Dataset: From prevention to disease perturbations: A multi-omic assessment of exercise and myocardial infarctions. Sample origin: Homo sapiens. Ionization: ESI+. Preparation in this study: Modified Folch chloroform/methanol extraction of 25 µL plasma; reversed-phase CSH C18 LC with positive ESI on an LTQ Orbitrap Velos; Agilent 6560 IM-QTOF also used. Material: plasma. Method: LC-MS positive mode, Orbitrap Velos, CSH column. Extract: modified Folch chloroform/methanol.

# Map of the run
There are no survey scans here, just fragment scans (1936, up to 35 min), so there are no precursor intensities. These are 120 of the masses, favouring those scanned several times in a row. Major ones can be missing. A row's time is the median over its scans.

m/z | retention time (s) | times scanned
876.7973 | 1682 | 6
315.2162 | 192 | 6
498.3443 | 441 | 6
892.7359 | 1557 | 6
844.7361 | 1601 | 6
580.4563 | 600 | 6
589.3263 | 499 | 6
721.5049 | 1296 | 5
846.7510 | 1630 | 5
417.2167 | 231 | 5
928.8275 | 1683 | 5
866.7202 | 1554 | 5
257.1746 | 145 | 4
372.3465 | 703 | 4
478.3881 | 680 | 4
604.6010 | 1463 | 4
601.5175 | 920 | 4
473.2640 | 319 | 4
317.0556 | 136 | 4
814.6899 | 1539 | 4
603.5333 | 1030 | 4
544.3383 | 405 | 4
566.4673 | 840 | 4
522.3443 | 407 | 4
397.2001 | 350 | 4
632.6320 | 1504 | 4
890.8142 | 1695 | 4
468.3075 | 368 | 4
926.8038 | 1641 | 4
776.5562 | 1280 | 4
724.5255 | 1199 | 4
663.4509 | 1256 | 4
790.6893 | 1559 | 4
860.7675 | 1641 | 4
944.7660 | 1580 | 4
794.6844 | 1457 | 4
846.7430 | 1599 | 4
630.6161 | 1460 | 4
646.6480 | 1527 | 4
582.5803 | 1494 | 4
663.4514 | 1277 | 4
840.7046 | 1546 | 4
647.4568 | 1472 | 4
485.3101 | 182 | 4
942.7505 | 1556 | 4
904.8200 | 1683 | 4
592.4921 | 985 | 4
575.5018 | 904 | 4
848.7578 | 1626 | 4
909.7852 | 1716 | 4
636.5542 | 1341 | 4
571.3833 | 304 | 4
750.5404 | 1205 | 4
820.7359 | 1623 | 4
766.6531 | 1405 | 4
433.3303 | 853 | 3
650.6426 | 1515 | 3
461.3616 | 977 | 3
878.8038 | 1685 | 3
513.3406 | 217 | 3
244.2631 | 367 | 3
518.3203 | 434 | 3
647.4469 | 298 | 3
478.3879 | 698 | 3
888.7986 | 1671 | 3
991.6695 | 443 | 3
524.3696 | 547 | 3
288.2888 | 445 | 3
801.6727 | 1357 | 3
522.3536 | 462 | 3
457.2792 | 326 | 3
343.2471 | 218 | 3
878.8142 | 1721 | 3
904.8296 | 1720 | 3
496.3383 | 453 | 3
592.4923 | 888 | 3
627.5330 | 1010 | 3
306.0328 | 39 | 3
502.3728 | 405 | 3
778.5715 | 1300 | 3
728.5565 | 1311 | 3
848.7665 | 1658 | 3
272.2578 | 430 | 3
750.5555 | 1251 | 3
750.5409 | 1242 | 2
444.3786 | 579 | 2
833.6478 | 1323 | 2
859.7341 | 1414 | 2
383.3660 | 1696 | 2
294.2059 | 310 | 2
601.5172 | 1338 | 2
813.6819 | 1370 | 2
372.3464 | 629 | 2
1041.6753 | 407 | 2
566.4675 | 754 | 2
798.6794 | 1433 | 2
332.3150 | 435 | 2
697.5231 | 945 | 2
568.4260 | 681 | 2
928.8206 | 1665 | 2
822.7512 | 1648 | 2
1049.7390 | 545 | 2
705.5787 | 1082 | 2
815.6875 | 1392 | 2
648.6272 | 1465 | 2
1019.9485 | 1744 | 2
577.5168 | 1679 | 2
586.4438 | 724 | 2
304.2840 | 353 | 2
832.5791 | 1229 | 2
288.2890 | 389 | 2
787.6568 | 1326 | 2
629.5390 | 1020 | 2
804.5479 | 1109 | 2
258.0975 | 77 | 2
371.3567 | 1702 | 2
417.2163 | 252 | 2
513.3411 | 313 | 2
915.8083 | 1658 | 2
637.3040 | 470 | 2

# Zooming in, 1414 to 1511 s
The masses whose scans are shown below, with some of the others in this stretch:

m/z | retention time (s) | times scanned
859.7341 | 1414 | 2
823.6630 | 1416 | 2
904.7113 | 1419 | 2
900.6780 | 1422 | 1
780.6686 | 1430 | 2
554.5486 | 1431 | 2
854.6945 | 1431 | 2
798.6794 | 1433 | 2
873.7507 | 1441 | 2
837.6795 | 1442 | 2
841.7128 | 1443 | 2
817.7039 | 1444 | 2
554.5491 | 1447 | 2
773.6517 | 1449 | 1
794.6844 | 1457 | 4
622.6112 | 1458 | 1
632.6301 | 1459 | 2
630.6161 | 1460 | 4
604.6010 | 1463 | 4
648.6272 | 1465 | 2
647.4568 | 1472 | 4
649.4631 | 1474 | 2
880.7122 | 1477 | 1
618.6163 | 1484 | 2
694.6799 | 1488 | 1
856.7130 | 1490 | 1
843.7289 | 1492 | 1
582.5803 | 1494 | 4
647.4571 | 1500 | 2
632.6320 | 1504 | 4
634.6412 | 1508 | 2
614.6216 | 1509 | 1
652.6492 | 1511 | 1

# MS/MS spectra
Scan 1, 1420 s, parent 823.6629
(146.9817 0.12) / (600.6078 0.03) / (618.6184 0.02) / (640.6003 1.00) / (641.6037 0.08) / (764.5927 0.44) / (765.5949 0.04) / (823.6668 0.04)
Ion C46H93N2NaO6P+, likely [M+Na]+ of C46H93N2O6P; structure open.
Peaks:
  146.9817: C2H5NaO4P+
  764.5927: C43H84NNaO6P+ loss of C3H9N
  823.6668: C46H93N2NaO6P+ precursor

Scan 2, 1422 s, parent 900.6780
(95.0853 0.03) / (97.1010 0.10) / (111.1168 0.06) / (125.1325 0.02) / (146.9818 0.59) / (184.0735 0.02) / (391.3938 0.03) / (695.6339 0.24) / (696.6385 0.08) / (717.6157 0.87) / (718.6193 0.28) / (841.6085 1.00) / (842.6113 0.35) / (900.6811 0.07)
Ion C52H96NNaO7P+, likely [M+Na]+ of C52H96NO7P; structure open.
Peaks:
  97.1010: C7H13+
  111.1168: C8H15+
  146.9818: C2H5NaO4P+
  695.6339: C47H83O3+
  841.6085: C49H87NaO7P+ loss of C3H9N
  900.6811: C52H96NNaO7P+ precursor

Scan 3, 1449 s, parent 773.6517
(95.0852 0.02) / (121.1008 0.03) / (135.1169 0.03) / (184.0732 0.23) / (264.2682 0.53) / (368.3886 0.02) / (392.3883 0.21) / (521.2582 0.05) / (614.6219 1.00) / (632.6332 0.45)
Ion formula C44H90N2O6P+; adduct and structure open.
Peaks:
  184.0732: C5H15NO4P+
  264.2682: C18H34N+
  392.3883: C26H50NO+
  614.6219: C42H80NO+
  632.6332: C42H82NO2+

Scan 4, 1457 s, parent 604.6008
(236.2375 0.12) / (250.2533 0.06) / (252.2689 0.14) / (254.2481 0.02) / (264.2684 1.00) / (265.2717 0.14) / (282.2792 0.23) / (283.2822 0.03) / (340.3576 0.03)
Ion formula C40H78NO2+; adduct and structure open.
Peaks:
  236.2375: C16H30N+
  250.2533: C17H32N+
  252.2689: C17H34N+
  264.2684: C18H34N+
  282.2792: C18H36NO+

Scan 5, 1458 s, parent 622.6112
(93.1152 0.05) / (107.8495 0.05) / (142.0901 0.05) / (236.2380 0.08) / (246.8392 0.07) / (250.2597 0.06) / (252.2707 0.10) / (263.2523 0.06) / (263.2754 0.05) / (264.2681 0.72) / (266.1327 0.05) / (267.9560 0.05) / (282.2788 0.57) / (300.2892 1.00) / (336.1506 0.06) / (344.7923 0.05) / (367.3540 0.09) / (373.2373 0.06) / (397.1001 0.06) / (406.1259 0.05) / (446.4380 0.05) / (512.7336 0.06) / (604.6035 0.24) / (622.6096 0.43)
Cer 18:1;O2/22:0, C40H79NO3, [M+H]+; ceramide by its class-specific fragments. Double-bond positions are not determined.
Peaks:
  264.2681: C18H34N+
  282.2788: C18H36NO+
  300.2892: C18H38NO2+
  604.6035: C40H78NO2+ loss of H2O
  622.6096: C40H80NO3+ precursor

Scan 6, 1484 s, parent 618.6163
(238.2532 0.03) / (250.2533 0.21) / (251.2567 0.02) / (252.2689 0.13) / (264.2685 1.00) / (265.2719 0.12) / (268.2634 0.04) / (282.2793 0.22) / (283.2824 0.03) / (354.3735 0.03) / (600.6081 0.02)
Level 3: Cer 18:1;O2/23:0 | C41H81NO3 | [M+H-H2O]+. Double-bond positions are not determined.
Peaks:
  250.2533: C17H32N+
  252.2689: C17H34N+
  264.2685: C18H34N+
  282.2793: C18H36NO+

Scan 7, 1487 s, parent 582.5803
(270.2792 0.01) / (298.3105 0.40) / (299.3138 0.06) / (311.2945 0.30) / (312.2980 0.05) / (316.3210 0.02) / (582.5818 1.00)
Ion formula C37H76NO3+; adduct and structure open.
Peaks:
  298.3105: C19H40NO+
  311.2945: C20H39O2+
  316.3210: C19H42NO2+
  582.5818: C37H76NO3+ precursor

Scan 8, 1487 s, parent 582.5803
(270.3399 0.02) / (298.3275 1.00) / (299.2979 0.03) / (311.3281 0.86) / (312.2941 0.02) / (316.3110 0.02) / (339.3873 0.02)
Tentative composition C37H76NO3+. A better scan would help confirm this.

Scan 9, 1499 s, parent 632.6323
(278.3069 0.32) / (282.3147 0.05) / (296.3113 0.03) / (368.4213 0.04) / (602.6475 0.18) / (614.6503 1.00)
Tentative composition C42H82NO2+. Another ion of the same compound would help confirm this. Some main peaks are unassigned, so the spectrum may be mixed.

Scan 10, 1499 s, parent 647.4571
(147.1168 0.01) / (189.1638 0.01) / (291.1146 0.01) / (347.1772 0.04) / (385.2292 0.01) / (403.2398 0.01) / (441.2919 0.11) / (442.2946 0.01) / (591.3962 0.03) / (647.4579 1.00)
[M+H]+ of C42H63O3P; best candidate, uncertain: Irgafos 168, CC(C)(C)c1ccc(OP(Oc2ccc(C(C)(C)C)cc2C(C)(C)C)Oc2ccc(C(C)(C)C)cc2C(C)(C)C)c(C(C)(C)C)c1.
Peaks:
  147.1168: C11H15+
  189.1638: C14H21+
  291.1146: C16H20O3P+
  347.1772: C20H28O3P+
  403.2398: C24H36O3P+
  591.3962: C38H56O3P+ loss of C4H8
  647.4579: C42H64O3P+ precursor
Possible structures for C42H63O3P [M+H]+ (probability):
  61% Irgafos 168, CC(C)(C)c1ccc(OP(Oc2ccc(C(C)(C)C)cc2C(C)(C)C)Oc2ccc(C(C)(C)C)cc2C(C)(C)C)c(C(C)(C)C)c1
  7% tris(3,5-ditert-butylphenyl) phosphite, CC(C)(C)c1cc(OP(Oc2cc(C(C)(C)C)cc(C(C)(C)C)c2)Oc2cc(C(C)(C)C)cc(C(C)(C)C)c2)cc(C(C)(C)C)c1
  32% other

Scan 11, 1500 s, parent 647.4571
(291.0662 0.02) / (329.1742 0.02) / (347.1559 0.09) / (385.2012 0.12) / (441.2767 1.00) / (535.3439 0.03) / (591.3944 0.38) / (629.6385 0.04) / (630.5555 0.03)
Ion formula C42H64O3P+; adduct and structure open. A better scan would help confirm this.

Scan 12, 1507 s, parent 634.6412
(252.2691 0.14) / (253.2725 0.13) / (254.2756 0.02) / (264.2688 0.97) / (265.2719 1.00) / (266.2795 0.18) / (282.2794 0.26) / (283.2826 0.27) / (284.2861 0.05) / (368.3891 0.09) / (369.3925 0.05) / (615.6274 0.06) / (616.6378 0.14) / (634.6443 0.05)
Tentative composition C42H82NO2+. What was isolated is the M+2 isotope of that ion.

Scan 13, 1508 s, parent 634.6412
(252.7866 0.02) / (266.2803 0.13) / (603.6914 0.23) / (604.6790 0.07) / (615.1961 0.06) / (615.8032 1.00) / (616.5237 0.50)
Reads as inorganic or metal-containing ion.

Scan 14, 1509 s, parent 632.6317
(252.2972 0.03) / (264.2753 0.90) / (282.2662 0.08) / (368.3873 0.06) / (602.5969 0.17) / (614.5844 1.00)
Tentative composition C42H82NO2+. A better scan would help confirm this. Some main peaks are unassigned, so the spectrum may be mixed.

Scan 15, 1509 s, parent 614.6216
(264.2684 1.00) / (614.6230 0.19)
A weak lead: Cer 42:1;O2, C42H83NO3, [M+H-2H2O]+.
Peaks:
  264.2684: C18H34N+
  614.6230: C42H80NO+ precursor

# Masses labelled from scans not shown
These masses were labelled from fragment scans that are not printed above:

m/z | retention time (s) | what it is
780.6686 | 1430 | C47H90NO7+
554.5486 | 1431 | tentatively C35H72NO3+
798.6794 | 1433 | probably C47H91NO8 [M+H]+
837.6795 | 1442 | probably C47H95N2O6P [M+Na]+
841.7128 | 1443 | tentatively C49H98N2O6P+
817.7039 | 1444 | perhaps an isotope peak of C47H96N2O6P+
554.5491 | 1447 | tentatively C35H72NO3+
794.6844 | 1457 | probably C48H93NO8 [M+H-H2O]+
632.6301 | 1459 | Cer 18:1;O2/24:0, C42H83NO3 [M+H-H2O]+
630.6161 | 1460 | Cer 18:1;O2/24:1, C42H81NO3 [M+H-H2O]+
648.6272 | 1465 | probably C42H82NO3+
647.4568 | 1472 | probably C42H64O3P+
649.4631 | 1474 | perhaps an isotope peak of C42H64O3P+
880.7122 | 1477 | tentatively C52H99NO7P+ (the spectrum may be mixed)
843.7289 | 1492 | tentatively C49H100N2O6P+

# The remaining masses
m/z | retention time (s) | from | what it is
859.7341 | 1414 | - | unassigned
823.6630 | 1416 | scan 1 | probably C46H93N2O6P [M+Na]+
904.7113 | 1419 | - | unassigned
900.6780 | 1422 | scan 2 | probably C52H96NO7P [M+Na]+
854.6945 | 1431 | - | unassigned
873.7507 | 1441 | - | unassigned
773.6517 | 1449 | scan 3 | C44H90N2O6P+
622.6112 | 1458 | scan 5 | Cer 18:1;O2/22:0, C40H79NO3 [M+H]+
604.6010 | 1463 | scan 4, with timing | probably [M+H-H2O]+ of the molecule that gives 622.6112 (Cer 18:1;O2/22:0)
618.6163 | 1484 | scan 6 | Cer 18:1;O2/23:0, C41H81NO3 [M+H-H2O]+
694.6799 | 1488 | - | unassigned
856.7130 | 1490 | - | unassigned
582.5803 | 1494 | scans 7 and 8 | C37H76NO3+
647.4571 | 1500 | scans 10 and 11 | tentatively Irgafos 168, C42H63O3P [M+H]+, usually a lab contaminant
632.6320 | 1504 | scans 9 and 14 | tentatively C42H82NO2+ (the spectrum may be mixed)
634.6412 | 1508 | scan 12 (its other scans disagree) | perhaps an isotope peak of C42H82NO2+
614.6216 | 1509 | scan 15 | tentatively Cer 42:1;O2, C42H83NO3 [M+H-2H2O]+
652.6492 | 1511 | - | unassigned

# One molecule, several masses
- At 1458 s, 2 masses probably come from one molecule, Cer 18:1;O2/22:0 (C40H79NO3): 622.6112 [M+H]+ and 604.6010 [M+H-H2O]+.